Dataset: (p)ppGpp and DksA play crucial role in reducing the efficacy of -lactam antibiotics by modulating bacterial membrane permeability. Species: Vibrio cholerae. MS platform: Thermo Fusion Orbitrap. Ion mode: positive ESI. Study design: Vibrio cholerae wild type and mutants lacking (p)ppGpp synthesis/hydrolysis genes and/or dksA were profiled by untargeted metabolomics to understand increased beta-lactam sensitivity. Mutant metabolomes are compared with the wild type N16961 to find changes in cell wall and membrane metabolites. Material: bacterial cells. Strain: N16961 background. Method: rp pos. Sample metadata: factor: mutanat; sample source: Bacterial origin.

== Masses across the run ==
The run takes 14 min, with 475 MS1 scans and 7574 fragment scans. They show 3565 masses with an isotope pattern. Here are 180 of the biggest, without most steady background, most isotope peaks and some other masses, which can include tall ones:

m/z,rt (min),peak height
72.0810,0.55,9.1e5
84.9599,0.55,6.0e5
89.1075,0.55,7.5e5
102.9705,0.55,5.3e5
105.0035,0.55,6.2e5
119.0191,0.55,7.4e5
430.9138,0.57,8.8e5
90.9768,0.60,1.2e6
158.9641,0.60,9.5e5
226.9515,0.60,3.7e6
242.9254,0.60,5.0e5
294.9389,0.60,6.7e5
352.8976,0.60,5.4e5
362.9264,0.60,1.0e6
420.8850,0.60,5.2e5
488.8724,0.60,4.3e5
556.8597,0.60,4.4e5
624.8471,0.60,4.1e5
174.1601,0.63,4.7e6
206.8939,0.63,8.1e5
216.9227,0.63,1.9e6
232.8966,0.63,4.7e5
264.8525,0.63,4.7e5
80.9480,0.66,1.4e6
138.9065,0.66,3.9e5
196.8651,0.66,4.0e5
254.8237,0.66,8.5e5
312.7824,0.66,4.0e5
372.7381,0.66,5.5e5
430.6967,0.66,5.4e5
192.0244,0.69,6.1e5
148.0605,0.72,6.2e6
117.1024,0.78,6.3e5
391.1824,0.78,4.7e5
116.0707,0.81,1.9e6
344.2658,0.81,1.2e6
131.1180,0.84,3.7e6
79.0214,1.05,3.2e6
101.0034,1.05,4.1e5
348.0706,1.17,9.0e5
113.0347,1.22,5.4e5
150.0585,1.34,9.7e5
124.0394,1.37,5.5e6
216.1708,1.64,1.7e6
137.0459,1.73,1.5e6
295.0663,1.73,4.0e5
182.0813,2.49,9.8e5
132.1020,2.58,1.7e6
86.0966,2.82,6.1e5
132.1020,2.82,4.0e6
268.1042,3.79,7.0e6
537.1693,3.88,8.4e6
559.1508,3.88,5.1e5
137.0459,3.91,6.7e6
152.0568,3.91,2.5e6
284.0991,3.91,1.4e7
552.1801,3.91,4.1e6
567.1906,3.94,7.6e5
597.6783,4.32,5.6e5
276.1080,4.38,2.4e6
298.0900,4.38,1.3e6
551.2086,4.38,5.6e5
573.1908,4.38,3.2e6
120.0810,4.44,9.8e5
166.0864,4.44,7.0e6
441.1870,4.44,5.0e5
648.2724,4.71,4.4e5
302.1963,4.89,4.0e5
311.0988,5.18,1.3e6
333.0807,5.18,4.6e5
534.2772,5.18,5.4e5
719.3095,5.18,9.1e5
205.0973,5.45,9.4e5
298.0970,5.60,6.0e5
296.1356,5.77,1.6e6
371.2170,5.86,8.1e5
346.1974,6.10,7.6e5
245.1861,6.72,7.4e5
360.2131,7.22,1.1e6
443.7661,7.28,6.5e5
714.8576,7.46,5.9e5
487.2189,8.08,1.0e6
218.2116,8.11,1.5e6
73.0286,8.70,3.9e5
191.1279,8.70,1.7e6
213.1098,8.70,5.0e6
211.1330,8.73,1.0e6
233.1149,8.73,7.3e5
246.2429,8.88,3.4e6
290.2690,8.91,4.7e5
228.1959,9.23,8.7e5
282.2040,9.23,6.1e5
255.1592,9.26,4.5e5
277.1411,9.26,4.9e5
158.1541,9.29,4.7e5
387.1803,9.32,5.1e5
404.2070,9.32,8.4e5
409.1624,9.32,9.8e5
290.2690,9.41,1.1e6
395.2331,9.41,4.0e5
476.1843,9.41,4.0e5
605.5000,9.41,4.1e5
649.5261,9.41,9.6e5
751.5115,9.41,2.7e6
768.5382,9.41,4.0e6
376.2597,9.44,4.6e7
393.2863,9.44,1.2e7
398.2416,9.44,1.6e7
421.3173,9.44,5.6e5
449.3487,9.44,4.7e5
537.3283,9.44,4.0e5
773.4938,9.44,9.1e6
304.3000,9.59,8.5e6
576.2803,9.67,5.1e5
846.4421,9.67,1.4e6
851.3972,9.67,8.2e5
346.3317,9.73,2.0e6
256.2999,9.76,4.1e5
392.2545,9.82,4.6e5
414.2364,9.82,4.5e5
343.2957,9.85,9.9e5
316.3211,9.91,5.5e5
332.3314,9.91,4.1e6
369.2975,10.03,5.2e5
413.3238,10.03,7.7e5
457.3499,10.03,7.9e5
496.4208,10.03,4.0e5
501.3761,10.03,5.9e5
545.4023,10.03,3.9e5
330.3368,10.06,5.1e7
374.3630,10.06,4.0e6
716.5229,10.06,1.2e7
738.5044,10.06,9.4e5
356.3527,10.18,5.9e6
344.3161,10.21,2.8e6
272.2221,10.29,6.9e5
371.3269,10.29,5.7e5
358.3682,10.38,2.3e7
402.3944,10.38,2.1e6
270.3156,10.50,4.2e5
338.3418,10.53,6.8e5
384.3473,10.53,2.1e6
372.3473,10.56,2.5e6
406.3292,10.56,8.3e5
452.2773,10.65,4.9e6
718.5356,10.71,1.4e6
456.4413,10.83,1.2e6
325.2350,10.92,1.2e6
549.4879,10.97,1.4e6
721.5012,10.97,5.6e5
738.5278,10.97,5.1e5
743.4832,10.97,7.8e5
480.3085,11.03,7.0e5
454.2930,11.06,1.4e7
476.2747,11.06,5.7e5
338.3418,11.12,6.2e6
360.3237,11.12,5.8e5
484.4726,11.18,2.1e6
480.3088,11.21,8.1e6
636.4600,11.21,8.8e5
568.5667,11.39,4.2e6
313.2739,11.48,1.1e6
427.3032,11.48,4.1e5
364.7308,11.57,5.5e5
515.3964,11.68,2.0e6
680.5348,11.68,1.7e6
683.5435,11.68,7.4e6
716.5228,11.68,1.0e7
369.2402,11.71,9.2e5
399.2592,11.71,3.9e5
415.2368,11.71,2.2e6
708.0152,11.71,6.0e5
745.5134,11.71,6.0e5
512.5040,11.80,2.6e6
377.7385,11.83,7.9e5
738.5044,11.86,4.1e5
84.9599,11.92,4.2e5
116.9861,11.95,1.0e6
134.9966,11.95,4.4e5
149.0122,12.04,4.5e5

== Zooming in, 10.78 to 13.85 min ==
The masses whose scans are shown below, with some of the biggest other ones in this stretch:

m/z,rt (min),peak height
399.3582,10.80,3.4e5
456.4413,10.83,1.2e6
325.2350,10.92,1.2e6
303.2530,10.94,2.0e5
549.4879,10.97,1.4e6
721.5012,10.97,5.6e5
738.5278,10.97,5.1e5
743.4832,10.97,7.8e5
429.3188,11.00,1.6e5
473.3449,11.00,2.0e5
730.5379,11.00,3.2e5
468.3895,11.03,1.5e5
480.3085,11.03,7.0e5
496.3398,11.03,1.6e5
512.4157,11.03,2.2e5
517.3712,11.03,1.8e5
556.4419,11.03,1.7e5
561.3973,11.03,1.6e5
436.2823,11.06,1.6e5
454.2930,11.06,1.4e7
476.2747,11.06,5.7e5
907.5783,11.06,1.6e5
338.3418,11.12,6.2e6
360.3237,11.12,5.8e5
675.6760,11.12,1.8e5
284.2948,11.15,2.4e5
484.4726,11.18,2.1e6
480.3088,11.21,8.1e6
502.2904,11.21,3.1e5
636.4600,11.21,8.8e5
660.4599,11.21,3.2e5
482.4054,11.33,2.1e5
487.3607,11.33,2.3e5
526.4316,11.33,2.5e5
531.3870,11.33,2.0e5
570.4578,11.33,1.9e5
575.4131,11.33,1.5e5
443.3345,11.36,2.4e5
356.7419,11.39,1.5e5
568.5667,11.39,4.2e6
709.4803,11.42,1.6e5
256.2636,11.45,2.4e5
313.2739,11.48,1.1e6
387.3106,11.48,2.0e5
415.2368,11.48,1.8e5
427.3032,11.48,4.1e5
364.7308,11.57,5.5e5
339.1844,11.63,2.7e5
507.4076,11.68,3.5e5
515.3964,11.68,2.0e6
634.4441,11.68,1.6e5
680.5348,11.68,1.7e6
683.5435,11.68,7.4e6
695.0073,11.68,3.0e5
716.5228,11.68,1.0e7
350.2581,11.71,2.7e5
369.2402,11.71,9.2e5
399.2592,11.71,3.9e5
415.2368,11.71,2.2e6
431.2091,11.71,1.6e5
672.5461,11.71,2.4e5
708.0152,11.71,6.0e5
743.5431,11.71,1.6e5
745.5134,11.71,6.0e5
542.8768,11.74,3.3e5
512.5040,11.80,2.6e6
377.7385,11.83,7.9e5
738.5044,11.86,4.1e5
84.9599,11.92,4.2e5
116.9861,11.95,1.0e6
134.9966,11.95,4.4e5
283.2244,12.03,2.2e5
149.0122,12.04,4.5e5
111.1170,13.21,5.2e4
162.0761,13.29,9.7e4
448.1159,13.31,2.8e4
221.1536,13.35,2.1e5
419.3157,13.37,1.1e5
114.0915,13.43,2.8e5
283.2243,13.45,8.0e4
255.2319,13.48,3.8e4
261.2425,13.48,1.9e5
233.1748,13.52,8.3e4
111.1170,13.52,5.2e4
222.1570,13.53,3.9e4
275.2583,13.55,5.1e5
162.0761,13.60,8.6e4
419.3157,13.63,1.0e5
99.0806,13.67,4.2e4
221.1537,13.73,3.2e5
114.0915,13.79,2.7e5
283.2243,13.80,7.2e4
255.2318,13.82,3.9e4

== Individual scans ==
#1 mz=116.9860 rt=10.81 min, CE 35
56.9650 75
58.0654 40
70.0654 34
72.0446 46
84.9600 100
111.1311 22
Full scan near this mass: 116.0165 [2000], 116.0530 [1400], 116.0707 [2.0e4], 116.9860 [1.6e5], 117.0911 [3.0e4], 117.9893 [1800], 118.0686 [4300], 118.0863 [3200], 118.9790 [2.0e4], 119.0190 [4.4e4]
Likely inorganic or metal-containing ion. This scan alone may not settle the call. Confidence 0.78.

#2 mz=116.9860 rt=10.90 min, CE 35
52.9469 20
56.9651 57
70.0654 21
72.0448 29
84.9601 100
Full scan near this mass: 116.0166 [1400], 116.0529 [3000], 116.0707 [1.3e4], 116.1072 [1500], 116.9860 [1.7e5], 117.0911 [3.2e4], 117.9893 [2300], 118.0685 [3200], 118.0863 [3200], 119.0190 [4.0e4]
Likely inorganic or metal-containing ion. Confidence 0.80.

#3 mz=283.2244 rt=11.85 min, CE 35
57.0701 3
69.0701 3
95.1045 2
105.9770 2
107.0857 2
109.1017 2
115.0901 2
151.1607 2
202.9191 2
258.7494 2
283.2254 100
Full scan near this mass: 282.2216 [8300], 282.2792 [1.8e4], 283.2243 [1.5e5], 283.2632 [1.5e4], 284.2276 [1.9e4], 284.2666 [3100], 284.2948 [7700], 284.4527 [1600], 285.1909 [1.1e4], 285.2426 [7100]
Composition C15H32NaO3+; not identified further. This ion alone may not settle the call.

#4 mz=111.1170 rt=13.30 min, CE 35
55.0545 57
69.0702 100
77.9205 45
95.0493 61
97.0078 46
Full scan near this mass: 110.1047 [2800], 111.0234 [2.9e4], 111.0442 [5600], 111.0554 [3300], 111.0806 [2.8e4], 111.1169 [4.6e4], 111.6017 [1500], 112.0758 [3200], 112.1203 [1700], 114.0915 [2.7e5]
Composition C8H15+; not identified further. Confidence 1.00.
Peak assignments:
55.0545 = C4H7+ (loss of C4H8)
69.0702 = C5H9+ (loss of C3H6)

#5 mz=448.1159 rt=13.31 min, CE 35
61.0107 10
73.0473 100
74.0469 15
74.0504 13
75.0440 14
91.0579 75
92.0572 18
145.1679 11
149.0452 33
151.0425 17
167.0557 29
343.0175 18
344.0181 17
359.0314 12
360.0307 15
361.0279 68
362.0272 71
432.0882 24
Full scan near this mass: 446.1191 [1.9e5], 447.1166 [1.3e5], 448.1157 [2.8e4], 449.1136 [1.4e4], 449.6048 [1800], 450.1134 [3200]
Likely metal adduct ion. Confidence 0.89.

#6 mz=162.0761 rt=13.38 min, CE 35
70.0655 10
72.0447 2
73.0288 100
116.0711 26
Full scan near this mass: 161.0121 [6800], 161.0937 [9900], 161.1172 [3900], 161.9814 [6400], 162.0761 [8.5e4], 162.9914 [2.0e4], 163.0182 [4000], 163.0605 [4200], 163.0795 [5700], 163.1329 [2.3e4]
Composition C6H12NO4+; not identified further. Confidence 0.99.
Peak assignments:
70.0655 = C4H8N+ (loss of C2H4O4)
73.0288 = C3H5O2+ (loss of C3H7NO2)
116.0711 = C5H10NO2+ (loss of CH2O2)

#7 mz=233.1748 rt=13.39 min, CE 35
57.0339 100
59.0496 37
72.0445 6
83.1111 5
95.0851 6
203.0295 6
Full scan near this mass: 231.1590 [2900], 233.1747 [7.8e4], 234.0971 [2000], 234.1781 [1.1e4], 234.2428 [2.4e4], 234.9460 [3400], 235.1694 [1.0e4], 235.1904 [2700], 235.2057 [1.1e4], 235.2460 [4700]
Composition C12H25O4+; not identified further. Confidence 0.98.
Possible structures (probability):
C=CCOCC(C)OCC(C)OCC(C)O as [M+H]+, p=5%
Tetrapropylene glycol, CC(O)COC(C)COC(C)COC(C)CO as [M+H-H2O]+, p=5%
something else, p=90%
Peak assignments:
57.0339 = C3H5O+
59.0496 = C3H7O+
95.0851 = C7H11+

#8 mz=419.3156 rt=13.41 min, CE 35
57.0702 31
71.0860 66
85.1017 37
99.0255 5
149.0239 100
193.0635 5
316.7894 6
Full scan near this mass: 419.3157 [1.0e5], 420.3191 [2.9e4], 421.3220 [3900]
Formula C26H42O4 ([M+H]+), rings plus double bonds: 6. No structure assigned.
Peak assignments:
57.0702 = C4H9+
71.0860 = C5H11+
85.1017 = C6H13+
149.0239 = C8H5O3+

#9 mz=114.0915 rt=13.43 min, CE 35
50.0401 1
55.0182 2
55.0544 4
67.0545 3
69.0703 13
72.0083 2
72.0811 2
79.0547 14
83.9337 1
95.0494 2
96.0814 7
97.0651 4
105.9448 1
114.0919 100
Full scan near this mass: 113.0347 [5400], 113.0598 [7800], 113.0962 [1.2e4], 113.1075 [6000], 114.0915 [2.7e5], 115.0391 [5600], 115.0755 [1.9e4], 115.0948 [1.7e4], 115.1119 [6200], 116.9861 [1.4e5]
Composition C6H12NO+; not identified further. Confidence 1.00.
Peak assignments:
55.0182 = C3H3O+ (loss of C3H9N)
55.0544 = C4H7+ (loss of C2H5NO)
67.0545 = C5H7+ (loss of CH5NO)
69.0703 = C5H9+ (loss of CH3NO)
72.0811 = C4H10N+ (loss of C2H2O)
79.0547 = C6H7+ (loss of H2O + NH3)
96.0814 = C6H10N+ (loss of H2O)
97.0651 = C6H9O+ (loss of NH3)
114.0919 = C6H12NO+ precursor

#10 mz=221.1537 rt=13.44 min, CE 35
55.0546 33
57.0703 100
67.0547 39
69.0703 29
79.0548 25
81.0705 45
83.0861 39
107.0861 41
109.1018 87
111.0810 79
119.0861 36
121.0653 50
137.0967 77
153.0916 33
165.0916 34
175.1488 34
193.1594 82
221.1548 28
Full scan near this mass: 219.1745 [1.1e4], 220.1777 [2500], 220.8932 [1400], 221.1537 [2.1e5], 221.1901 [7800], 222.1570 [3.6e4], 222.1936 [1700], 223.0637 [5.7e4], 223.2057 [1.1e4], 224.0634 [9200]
Composition C14H21O2+; not identified further. Confidence 1.00.
Peak assignments:
55.0546 = C4H7+
57.0703 = C4H9+
67.0547 = C5H7+
69.0703 = C5H9+
79.0548 = C6H7+
81.0705 = C6H9+
83.0861 = C6H11+
107.0861 = C8H11+
109.1018 = C8H13+
111.0810 = C7H11O+
119.0861 = C9H11+
121.0653 = C8H9O+
137.0967 = C9H13O+ (loss of C5H8O)
153.0916 = C9H13O2+ (loss of C5H8)
165.0916 = C10H13O2+ (loss of C4H8)
175.1488 = C13H19+ (loss of CH2O2)
193.1594 = C13H21O+ (loss of CO)
221.1548 = C14H21O2+ precursor

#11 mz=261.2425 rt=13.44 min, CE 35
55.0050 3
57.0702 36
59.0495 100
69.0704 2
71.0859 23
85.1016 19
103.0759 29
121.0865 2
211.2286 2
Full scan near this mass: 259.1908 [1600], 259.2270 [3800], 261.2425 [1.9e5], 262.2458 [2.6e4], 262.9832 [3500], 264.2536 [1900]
C15H33O3+; most likely C15H32O3 as [M+H]+. No structure assigned. Confidence 0.97.
Possible structures for C15H32O3 [M+H]+ (probability):
1-[2-(2-methoxyethoxy)ethoxy]decane, CCCCCCCCCCOCCOCCOC, p=45%
something else, p=55%
Peak assignments:
57.0702 = C4H9+
59.0495 = C3H7O+
71.0859 = C5H11+
85.1016 = C6H13+
103.0759 = C5H11O2+

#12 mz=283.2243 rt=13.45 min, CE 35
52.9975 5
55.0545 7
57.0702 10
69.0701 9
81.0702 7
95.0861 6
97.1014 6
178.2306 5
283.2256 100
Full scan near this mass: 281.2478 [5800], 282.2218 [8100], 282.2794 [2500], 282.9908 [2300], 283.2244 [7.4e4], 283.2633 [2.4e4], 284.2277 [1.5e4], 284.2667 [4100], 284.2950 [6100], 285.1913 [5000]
C15H32NaO3+; most likely C15H32O3 as [M+Na]+. No structure assigned. This ion alone may not settle the call. Confidence 0.90.
Peak assignments:
55.0545 = C4H7+
57.0702 = C4H9+
69.0701 = C5H9+
81.0702 = C6H9+
95.0861 = C7H11+
97.1014 = C7H13+
283.2256 = C15H32NaO3+ precursor

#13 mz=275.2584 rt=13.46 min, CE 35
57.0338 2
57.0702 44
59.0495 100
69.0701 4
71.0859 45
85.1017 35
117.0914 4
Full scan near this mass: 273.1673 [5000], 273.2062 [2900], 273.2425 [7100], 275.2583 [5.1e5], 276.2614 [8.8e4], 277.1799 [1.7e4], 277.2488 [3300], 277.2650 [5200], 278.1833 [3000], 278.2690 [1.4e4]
C16H35O3+; most likely C16H34O3 as [M+H]+. No structure assigned. Confidence 0.99.
Possible structures for C16H34O3 [M+H]+ (probability):
1-(1-decoxypropan-2-yloxy)propan-2-ol, CCCCCCCCCCOCC(C)OCC(C)O, p=11%
CC(C)CCCC(C)CCOCC(C)OCC(C)O (in silico), p=8%
something else, p=81%
Peak assignments:
57.0702 = C4H9+
59.0495 = C3H7O+
71.0859 = C5H11+
85.1017 = C6H13+

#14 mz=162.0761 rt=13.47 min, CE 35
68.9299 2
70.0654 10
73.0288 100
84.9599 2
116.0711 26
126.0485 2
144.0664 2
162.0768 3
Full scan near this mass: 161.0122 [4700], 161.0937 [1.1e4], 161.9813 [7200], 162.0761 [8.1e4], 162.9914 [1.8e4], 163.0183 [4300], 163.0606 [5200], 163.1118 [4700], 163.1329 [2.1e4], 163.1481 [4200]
Composition C6H12NO4+; not identified further. Confidence 0.99.
Peak assignments:
70.0654 = C4H8N+ (loss of C2H4O4)
73.0288 = C3H5O2+ (loss of C3H7NO2)
116.0711 = C5H10NO2+ (loss of CH2O2)
162.0768 = C6H12NO4+ precursor

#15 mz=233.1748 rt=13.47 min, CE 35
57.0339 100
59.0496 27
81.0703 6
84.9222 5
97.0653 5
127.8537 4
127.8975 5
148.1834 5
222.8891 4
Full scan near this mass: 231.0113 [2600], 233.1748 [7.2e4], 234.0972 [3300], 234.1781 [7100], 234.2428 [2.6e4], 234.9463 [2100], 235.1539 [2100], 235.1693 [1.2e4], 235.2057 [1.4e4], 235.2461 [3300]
Composition C12H25O4+; not identified further. Confidence 0.98.
Possible structures (probability):
C=CCOCC(C)OCC(C)OCC(C)O as [M+H]+, p=5%
Tetrapropylene glycol, CC(O)COC(C)COC(C)COC(C)CO as [M+H-H2O]+, p=5%
something else, p=90%
Peak assignments:
57.0339 = C3H5O+
59.0496 = C3H7O+
81.0703 = C6H9+
97.0653 = C6H9O+

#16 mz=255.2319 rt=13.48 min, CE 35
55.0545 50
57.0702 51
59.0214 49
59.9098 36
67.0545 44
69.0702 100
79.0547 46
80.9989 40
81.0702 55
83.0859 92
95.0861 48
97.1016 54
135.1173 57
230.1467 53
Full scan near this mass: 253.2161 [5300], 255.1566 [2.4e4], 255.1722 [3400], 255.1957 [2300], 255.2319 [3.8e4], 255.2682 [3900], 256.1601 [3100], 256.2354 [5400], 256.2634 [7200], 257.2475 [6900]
Composition C16H31O2+; not identified further. Confidence 1.00.
Peak assignments:
55.0545 = C4H7+
57.0702 = C4H9+
67.0545 = C5H7+
69.0702 = C5H9+
79.0547 = C6H7+
81.0702 = C6H9+
83.0859 = C6H11+
95.0861 = C7H11+
97.1016 = C7H13+
135.1173 = C10H15+

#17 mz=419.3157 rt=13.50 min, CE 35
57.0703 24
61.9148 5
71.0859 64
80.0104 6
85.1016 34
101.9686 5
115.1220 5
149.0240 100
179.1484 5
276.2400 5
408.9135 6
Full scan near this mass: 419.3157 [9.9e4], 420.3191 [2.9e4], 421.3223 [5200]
Formula only (level 4): C26H42O4, [M+H]+.
Peak assignments:
57.0703 = C4H9+
71.0859 = C5H11+
85.1016 = C6H13+
149.0240 = C8H5O3+

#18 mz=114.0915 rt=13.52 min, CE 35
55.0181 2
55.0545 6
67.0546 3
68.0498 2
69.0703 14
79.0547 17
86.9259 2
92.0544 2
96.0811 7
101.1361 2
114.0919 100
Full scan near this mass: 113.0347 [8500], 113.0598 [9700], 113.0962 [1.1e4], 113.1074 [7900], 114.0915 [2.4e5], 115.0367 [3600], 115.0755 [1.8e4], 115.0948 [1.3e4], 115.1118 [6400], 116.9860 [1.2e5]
Composition C6H12NO+; not identified further. Confidence 1.00.
Peak assignments:
55.0181 = C3H3O+ (loss of C3H9N)
55.0545 = C4H7+ (loss of C2H5NO)
67.0546 = C5H7+ (loss of CH5NO)
68.0498 = C4H6N+ (loss of C2H6O)
69.0703 = C5H9+ (loss of CH3NO)
79.0547 = C6H7+ (loss of H2O + NH3)
96.0811 = C6H10N+ (loss of H2O)
114.0919 = C6H12NO+ precursor

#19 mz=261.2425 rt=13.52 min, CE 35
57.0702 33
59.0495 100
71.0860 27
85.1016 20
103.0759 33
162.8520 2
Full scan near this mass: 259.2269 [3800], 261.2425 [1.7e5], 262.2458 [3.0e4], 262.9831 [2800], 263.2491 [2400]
C15H33O3+; most likely C15H32O3 as [M+H]+. No structure assigned. Confidence 0.97.
Possible structures for C15H32O3 [M+H]+ (probability):
1-[2-(2-methoxyethoxy)ethoxy]decane, CCCCCCCCCCOCCOCCOC, p=45%
something else, p=55%
Peak assignments:
57.0702 = C4H9+
59.0495 = C3H7O+
71.0860 = C5H11+
85.1016 = C6H13+
103.0759 = C5H11O2+

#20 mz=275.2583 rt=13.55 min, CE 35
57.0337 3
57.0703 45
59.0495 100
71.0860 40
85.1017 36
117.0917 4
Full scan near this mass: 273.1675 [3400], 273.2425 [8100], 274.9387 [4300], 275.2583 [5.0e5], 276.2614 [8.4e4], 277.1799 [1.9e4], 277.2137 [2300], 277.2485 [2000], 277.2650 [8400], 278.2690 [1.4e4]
C16H35O3+; most likely C16H34O3 as [M+H]+. No structure assigned. Confidence 0.99.
Possible structures for C16H34O3 [M+H]+ (probability):
1-(1-decoxypropan-2-yloxy)propan-2-ol, CCCCCCCCCCOCC(C)OCC(C)O, p=11%
CC(C)CCCC(C)CCOCC(C)OCC(C)O (in silico), p=8%
something else, p=81%
Peak assignments:
57.0703 = C4H9+
59.0495 = C3H7O+
71.0860 = C5H11+
85.1017 = C6H13+
117.0917 = C6H13O2+

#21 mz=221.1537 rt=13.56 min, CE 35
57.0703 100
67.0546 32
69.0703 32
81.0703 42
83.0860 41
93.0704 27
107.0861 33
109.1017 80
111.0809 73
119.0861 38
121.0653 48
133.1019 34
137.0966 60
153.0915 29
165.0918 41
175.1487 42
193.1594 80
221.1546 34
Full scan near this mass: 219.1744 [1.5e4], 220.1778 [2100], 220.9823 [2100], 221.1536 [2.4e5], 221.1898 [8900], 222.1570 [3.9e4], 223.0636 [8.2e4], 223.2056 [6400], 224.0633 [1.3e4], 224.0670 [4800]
Composition C14H21O2+; not identified further. Confidence 1.00.
Peak assignments:
57.0703 = C4H9+
67.0546 = C5H7+
69.0703 = C5H9+
81.0703 = C6H9+
83.0860 = C6H11+
93.0704 = C7H9+
107.0861 = C8H11+
109.1017 = C8H13+
111.0809 = C7H11O+
119.0861 = C9H11+
121.0653 = C8H9O+
133.1019 = C10H13+ (loss of C4H8O2)
137.0966 = C9H13O+ (loss of C5H8O)
153.0915 = C9H13O2+ (loss of C5H8)
165.0918 = C10H13O2+ (loss of C4H8)
175.1487 = C13H19+ (loss of CH2O2)
193.1594 = C13H21O+ (loss of CO)
221.1546 = C14H21O2+ precursor

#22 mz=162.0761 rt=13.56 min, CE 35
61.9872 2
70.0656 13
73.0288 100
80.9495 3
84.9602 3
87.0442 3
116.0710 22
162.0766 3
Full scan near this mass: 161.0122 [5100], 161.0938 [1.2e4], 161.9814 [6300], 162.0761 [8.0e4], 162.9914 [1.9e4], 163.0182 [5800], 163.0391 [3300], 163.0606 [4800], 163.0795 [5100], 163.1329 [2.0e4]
Composition C6H12NO4+; not identified further. Confidence 0.99.
Peak assignments:
70.0656 = C4H8N+ (loss of C2H4O4)
73.0288 = C3H5O2+ (loss of C3H7NO2)
116.0710 = C5H10NO2+ (loss of CH2O2)
162.0766 = C6H12NO4+ precursor

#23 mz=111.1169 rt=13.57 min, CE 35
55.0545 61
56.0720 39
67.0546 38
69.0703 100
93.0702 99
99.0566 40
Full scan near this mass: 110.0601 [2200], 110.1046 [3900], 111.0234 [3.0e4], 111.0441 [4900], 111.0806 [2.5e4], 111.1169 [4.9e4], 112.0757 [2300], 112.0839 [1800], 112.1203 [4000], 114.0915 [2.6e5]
Composition C8H15+; not identified further. Confidence 1.00.
Peak assignments:
55.0545 = C4H7+ (loss of C4H8)
67.0546 = C5H7+ (loss of C3H8)
69.0703 = C5H9+ (loss of C3H6)

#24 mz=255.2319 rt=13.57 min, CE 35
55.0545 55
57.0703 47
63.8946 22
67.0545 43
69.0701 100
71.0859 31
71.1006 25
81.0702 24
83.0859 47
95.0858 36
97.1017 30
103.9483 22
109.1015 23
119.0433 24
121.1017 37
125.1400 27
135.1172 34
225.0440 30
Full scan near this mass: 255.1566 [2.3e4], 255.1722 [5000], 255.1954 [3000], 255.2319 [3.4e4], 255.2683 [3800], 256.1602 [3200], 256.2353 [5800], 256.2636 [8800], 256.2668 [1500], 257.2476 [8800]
Composition C16H31O2+; not identified further. Confidence 1.00.
Peak assignments:
55.0545 = C4H7+
57.0703 = C4H9+
67.0545 = C5H7+
69.0701 = C5H9+
71.0859 = C5H11+
81.0702 = C6H9+
83.0859 = C6H11+
95.0858 = C7H11+
97.1017 = C7H13+
109.1015 = C8H13+
121.1017 = C9H13+
135.1172 = C10H15+

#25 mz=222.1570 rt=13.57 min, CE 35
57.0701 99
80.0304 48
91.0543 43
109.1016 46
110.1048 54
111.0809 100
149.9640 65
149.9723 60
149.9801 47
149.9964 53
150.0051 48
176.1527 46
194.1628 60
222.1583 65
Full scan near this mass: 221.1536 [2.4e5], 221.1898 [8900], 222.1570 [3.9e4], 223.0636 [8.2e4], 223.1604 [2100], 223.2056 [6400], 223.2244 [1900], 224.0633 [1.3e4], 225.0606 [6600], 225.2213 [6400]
Composition C14H21O2+; not identified further. The selected precursor is its M+1 isotope peak.

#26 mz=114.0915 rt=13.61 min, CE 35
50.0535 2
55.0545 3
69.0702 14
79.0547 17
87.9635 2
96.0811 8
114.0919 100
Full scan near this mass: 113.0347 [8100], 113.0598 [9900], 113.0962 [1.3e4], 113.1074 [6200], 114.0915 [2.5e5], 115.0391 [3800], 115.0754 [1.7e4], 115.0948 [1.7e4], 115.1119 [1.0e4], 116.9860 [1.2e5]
Composition C6H12NO+; not identified further. Confidence 1.00.
Peak assignments:
55.0545 = C4H7+ (loss of C2H5NO)
69.0702 = C5H9+ (loss of CH3NO)
79.0547 = C6H7+ (loss of H2O + NH3)
96.0811 = C6H10N+ (loss of H2O)
114.0919 = C6H12NO+ precursor

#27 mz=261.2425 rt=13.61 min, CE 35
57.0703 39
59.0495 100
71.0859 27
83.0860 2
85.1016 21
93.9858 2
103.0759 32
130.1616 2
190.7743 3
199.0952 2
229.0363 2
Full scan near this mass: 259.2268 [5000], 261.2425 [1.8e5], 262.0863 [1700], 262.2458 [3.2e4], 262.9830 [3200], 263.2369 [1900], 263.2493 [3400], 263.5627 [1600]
C15H33O3+; most likely C15H32O3 as [M+H]+. No structure assigned. Confidence 0.97. Likely class: Organooxygen compounds.
Possible structures for C15H32O3 [M+H]+ (probability):
1-[2-(2-methoxyethoxy)ethoxy]decane, CCCCCCCCCCOCCOCCOC, p=45%
something else, p=55%
Peak assignments:
57.0703 = C4H9+
59.0495 = C3H7O+
71.0859 = C5H11+
85.1016 = C6H13+
103.0759 = C5H11O2+

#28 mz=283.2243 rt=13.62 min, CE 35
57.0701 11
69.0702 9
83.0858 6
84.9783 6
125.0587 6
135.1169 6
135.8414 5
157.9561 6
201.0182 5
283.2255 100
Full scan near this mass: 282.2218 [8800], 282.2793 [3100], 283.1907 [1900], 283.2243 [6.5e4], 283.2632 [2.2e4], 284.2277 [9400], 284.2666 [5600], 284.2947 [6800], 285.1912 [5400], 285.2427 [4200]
C15H32NaO3+; most likely C15H32O3 as [M+Na]+. No structure assigned. This ion alone may not settle the call. Confidence 0.90.
Peak assignments:
57.0701 = C4H9+
69.0702 = C5H9+
83.0858 = C6H11+
125.0587 = C5H10NaO2+
135.1169 = C10H15+
283.2255 = C15H32NaO3+ precursor

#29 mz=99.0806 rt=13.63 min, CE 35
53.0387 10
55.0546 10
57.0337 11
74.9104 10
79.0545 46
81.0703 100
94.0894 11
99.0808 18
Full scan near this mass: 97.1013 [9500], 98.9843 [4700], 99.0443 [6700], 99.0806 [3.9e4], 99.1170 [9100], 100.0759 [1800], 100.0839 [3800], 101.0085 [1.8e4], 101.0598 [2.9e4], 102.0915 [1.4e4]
C6H11O+; most likely C6H10O as [M+H]+. No structure assigned. Confidence 0.77.
Possible structures for C6H10O [M+H]+ (probability):
Cyclohexanone, O=C1CCCCC1, p=12%
3-methylcyclopentanone, CC1CCC(=O)C1, p=8%
4-hexen-3-one, CC=CC(=O)CC, p=7%
something else, p=73%
Peak assignments:
53.0387 = C4H5+ (loss of C2H6O)
55.0546 = C4H7+ (loss of C2H4O)
57.0337 = C3H5O+ (loss of C3H6)
81.0703 = C6H9+ (loss of H2O)
99.0808 = C6H11O+ precursor

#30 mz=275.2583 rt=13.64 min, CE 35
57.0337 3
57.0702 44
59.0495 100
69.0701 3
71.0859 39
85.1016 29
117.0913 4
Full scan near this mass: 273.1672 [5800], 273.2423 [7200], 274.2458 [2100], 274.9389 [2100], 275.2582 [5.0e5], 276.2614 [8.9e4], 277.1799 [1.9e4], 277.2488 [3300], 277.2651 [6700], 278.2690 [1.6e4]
C16H35O3+; most likely C16H34O3 as [M+H]+. No structure assigned. Confidence 0.99.
Possible structures for C16H34O3 [M+H]+ (probability):
1-(1-decoxypropan-2-yloxy)propan-2-ol, CCCCCCCCCCOCC(C)OCC(C)O, p=11%
CC(C)CCCC(C)CCOCC(C)OCC(C)O (in silico), p=8%
something else, p=81%
Peak assignments:
57.0702 = C4H9+
59.0495 = C3H7O+
71.0859 = C5H11+
85.1016 = C6H13+

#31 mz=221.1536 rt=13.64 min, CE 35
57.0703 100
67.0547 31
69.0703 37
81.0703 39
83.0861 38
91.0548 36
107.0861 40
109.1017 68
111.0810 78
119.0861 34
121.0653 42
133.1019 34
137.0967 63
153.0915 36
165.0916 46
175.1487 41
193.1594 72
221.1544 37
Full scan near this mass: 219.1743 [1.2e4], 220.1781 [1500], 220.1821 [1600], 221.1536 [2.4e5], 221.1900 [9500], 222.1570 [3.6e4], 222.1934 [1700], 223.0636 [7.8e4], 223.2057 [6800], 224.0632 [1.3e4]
Composition C14H21O2+; not identified further. Confidence 1.00.
Peak assignments:
57.0703 = C4H9+
67.0547 = C5H7+
69.0703 = C5H9+
81.0703 = C6H9+
83.0861 = C6H11+
91.0548 = C7H7+
107.0861 = C8H11+
109.1017 = C8H13+
111.0810 = C7H11O+
119.0861 = C9H11+
121.0653 = C8H9O+
133.1019 = C10H13+ (loss of C4H8O2)
137.0967 = C9H13O+ (loss of C5H8O)
153.0915 = C9H13O2+ (loss of C5H8)
165.0916 = C10H13O2+ (loss of C4H8)
175.1487 = C13H19+ (loss of CH2O2)
193.1594 = C13H21O+ (loss of CO)
221.1544 = C14H21O2+ precursor

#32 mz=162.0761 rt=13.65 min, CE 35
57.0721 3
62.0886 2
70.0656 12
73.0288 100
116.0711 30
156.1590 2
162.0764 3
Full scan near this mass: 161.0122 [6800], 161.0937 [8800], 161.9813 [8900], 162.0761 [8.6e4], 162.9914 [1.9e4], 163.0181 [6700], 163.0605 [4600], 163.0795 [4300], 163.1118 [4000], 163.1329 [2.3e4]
Composition C6H12NO4+; not identified further. Confidence 0.99.
Peak assignments:
70.0656 = C4H8N+ (loss of C2H4O4)
73.0288 = C3H5O2+ (loss of C3H7NO2)
116.0711 = C5H10NO2+ (loss of CH2O2)
162.0764 = C6H12NO4+ precursor

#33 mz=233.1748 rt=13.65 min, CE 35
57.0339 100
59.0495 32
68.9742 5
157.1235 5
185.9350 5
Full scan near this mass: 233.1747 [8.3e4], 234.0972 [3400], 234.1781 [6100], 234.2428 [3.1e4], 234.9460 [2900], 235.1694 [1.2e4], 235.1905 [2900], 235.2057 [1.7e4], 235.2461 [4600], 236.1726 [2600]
Composition C12H25O4+; not identified further. Confidence 0.96.
Possible structures (probability):
CC=COC(C)COCC(C)OCC(C)O as [M+H]+ (in silico), p=6%
CC=COCC(C)OCC(C)OCC(C)O as [M+H]+, p=5%
Tetrapropylene glycol, CC(O)COC(C)COC(C)COC(C)CO as [M+H-H2O]+, p=4%
something else, p=85%
Peak assignments:
57.0339 = C3H5O+
59.0495 = C3H7O+
157.1235 = C9H17O2+ (loss of C3H8O2)

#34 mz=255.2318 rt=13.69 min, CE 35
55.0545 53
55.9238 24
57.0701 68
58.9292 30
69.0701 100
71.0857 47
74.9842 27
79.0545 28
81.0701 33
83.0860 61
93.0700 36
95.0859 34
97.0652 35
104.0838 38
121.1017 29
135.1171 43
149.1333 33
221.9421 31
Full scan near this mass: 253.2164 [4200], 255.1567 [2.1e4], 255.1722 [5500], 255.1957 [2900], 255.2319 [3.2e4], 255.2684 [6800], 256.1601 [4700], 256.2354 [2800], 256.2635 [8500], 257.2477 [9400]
Composition C16H31O2+; not identified further. Confidence 1.00.
Peak assignments:
55.0545 = C4H7+
57.0701 = C4H9+
69.0701 = C5H9+
71.0857 = C5H11+
79.0545 = C6H7+
81.0701 = C6H9+
83.0860 = C6H11+
93.0700 = C7H9+
95.0859 = C7H11+
97.0652 = C6H9O+
121.1017 = C9H13+
135.1171 = C10H15+

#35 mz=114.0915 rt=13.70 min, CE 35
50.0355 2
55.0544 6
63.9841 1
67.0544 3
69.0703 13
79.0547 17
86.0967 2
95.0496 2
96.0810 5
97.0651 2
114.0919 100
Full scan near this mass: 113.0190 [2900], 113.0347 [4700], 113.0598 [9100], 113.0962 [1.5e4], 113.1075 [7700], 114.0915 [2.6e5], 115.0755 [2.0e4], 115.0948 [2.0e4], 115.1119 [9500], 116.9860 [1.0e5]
Composition C6H12NO+; not identified further. Confidence 1.00.
Peak assignments:
55.0544 = C4H7+ (loss of C2H5NO)
67.0544 = C5H7+ (loss of CH5NO)
69.0703 = C5H9+ (loss of CH3NO)
79.0547 = C6H7+ (loss of H2O + NH3)
86.0967 = C5H12N+ (loss of CO)
96.0810 = C6H10N+ (loss of H2O)
97.0651 = C6H9O+ (loss of NH3)
114.0919 = C6H12NO+ precursor

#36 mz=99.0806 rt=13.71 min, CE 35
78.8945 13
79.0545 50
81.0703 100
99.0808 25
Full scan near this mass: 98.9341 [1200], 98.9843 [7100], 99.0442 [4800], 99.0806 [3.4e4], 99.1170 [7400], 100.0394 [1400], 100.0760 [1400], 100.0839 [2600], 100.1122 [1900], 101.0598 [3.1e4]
C6H11O+; most likely C6H10O as [M+H]+. No structure assigned. Confidence 0.99.
Possible structures for C6H10O [M+H]+ (probability):
Cyclohexanone, O=C1CCCCC1, p=12%
4-Hexenal, CC=CCCC=O, p=7%
5-Hexene-2-one, C=CCCC(C)=O, p=3%
something else, p=78%
Peak assignments:
81.0703 = C6H9+ (loss of H2O)
99.0808 = C6H11O+ precursor

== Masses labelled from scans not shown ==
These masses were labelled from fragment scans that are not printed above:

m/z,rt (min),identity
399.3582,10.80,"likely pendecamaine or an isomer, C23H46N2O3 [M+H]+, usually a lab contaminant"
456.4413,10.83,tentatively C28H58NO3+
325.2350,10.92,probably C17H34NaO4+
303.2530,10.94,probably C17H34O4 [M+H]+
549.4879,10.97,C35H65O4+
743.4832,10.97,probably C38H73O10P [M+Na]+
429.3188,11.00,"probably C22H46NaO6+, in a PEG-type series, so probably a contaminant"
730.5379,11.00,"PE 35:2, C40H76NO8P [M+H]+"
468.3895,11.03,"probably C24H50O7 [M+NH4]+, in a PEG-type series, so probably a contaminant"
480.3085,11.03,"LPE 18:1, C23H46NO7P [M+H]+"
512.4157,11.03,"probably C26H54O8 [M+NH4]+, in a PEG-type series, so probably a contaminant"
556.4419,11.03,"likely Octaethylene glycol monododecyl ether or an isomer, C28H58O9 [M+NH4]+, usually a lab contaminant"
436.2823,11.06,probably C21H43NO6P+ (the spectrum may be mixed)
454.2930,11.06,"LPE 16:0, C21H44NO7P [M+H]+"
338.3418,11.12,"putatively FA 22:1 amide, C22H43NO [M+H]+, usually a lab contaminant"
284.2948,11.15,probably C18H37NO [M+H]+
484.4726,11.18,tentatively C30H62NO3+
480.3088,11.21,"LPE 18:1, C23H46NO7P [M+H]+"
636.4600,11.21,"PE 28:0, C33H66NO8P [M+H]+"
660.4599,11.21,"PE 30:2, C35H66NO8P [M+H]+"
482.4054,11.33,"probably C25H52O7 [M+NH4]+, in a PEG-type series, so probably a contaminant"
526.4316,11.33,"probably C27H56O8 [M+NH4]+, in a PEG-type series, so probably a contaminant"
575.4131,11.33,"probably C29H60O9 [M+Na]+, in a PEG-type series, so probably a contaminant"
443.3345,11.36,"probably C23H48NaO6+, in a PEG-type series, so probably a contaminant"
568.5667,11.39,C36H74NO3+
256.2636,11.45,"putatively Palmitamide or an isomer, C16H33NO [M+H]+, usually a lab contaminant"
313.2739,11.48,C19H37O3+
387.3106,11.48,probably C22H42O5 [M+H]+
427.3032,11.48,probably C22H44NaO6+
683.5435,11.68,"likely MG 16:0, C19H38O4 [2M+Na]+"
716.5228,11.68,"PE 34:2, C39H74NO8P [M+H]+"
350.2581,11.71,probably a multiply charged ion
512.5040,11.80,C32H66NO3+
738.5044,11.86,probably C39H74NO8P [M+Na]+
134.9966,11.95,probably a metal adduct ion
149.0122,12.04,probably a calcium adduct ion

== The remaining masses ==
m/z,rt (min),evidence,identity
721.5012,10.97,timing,probably [M+H]+ of the molecule that gives 743.4832 (C38H73O10P)
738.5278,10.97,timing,probably [M+NH4]+ of the molecule that gives 743.4832 (C38H73O10P)
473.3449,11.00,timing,"probably [M+Na]+ of the molecule that gives 468.3895 (C24H50O7), in a PEG-type series, so probably a contaminant"
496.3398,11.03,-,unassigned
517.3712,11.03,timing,"probably [M+Na]+ of the molecule that gives 512.4157 (C26H54O8), in a PEG-type series, so probably a contaminant"
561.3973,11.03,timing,"probably [M+Na]+ of the molecule that gives 556.4419 (likely Octaethylene glycol monododecyl ether or an isomer), usually a lab contaminant"
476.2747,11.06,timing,probably [M+Na]+ of the molecule that gives 454.2930 (LPE 16:0)
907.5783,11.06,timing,probably [2M+H]+ of the molecule that gives 454.2930 (LPE 16:0)
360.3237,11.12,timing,"probably [M+Na]+ of the molecule that gives 338.3418 (putatively FA 22:1 amide), usually a lab contaminant"
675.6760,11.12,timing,"probably [2M+H]+ of the molecule that gives 338.3418 (putatively FA 22:1 amide), usually a lab contaminant"
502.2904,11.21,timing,probably [M+Na]+ of the molecule that gives 480.3088 (LPE 18:1)
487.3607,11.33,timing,"probably [M+Na]+ of the molecule that gives 482.4054 (C25H52O7), in a PEG-type series, so probably a contaminant"
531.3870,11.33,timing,"probably [M+Na]+ of the molecule that gives 526.4316 (C27H56O8), in a PEG-type series, so probably a contaminant"
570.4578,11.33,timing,"probably [M+NH4]+ of the molecule that gives 575.4131 (C29H60O9), in a PEG-type series, so probably a contaminant"
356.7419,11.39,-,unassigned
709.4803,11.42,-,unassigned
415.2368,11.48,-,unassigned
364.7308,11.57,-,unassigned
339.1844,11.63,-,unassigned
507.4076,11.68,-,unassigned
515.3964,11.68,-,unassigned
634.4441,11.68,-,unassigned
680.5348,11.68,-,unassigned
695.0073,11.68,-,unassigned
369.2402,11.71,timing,probably [M+K]+ of the molecule that gives 683.5435 (likely MG 16:0)
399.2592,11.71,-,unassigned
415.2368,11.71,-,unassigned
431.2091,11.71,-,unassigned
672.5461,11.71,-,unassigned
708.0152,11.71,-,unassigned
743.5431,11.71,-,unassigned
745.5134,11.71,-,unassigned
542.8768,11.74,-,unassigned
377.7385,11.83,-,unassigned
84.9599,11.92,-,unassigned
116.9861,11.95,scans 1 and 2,probably an inorganic or metal-containing ion
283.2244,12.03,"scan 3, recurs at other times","probably C15H32NaO3+ (perhaps background, or a peak's tail)"
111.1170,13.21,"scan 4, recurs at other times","C8H15+ (perhaps background, or a peak's tail)"
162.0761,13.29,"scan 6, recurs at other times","C6H12NO4+ (perhaps background, or a peak's tail)"
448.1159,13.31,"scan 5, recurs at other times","probably a metal adduct ion (perhaps background, or a peak's tail)"
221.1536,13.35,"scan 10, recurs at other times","C14H21O2+ (perhaps background, or a peak's tail)"
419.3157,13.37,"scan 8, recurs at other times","probably C26H42O4 [M+H]+ (perhaps background, or a peak's tail)"
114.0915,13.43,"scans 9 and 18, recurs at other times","C6H12NO+ (perhaps background, or a peak's tail)"
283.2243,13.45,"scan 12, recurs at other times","probably C15H32O3 [M+Na]+ (perhaps background, or a peak's tail)"
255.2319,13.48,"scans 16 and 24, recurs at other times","C16H31O2+ (perhaps background, or a peak's tail)"
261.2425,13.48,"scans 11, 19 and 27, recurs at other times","probably C15H32O3 [M+H]+ (perhaps background, or a peak's tail)"
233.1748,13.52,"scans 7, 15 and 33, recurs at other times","C12H25O4+ (perhaps background, or a peak's tail)"
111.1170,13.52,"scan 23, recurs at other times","C8H15+ (perhaps background, or a peak's tail)"
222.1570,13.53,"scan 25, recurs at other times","perhaps an isotope peak of C14H21O2+ (perhaps background, or a peak's tail)"
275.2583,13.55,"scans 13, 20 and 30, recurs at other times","probably C16H34O3 [M+H]+ (perhaps background, or a peak's tail)"
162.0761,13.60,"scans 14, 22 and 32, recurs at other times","C6H12NO4+ (perhaps background, or a peak's tail)"
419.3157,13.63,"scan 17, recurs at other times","probably C26H42O4 [M+H]+ (perhaps background, or a peak's tail)"
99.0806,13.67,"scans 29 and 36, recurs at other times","probably C6H10O [M+H]+ (perhaps background, or a peak's tail)"
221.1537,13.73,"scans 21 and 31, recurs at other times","C14H21O2+ (perhaps background, or a peak's tail)"
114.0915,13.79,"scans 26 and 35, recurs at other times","C6H12NO+ (perhaps background, or a peak's tail)"
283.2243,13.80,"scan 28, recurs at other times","probably C15H32O3 [M+Na]+ (perhaps background, or a peak's tail)"
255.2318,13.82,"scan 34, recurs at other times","C16H31O2+ (perhaps background, or a peak's tail)"

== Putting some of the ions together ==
- At 10.97 min, 3 masses probably come from one molecule, C38H73O10P: 743.4832 [M+Na]+, 721.5012 [M+H]+ and 738.5278 [M+NH4]+.
- At 11.03 min, 2 masses probably come from one molecule, likely Octaethylene glycol monododecyl ether or an isomer (C28H58O9), usually a lab contaminant: 556.4419 [M+NH4]+ and 561.3973 [M+Na]+.
- At 11.03 min, 2 masses probably come from one molecule, C26H54O8, in a PEG-type series, so probably a contaminant: 512.4157 [M+NH4]+ and 517.3712 [M+Na]+.
- At 11.03 min, 2 masses probably come from one molecule, C24H50O7, in a PEG-type series, so probably a contaminant: 468.3895 [M+NH4]+ and 473.3449 [M+Na]+.
- At 11.06 min, 3 masses probably come from one molecule, LPE 16:0 (C21H44NO7P): 454.2930 [M+H]+, 476.2747 [M+Na]+ and 907.5783 [2M+H]+.
- At 11.12 min, 3 masses probably come from one molecule, putatively FA 22:1 amide (C22H43NO), usually a lab contaminant: 338.3418 [M+H]+, 360.3237 [M+Na]+ and 675.6760 [2M+H]+.
- At 11.21 min, 2 masses probably come from one molecule, LPE 18:1 (C23H46NO7P): 480.3088 [M+H]+ and 502.2904 [M+Na]+.
- At 11.33 min, 2 masses probably come from one molecule, C27H56O8, in a PEG-type series, so probably a contaminant: 526.4316 [M+NH4]+ and 531.3870 [M+Na]+.
- At 11.33 min, 2 masses probably come from one molecule, C25H52O7, in a PEG-type series, so probably a contaminant: 482.4054 [M+NH4]+ and 487.3607 [M+Na]+.
- At 11.33 min, 2 masses probably come from one molecule, C29H60O9, in a PEG-type series, so probably a contaminant: 575.4131 [M+Na]+ and 570.4578 [M+NH4]+.
- At 11.68 min, 2 masses probably come from one molecule, likely MG 16:0 (C19H38O4): 683.5435 [2M+Na]+ and 369.2402 [M+K]+.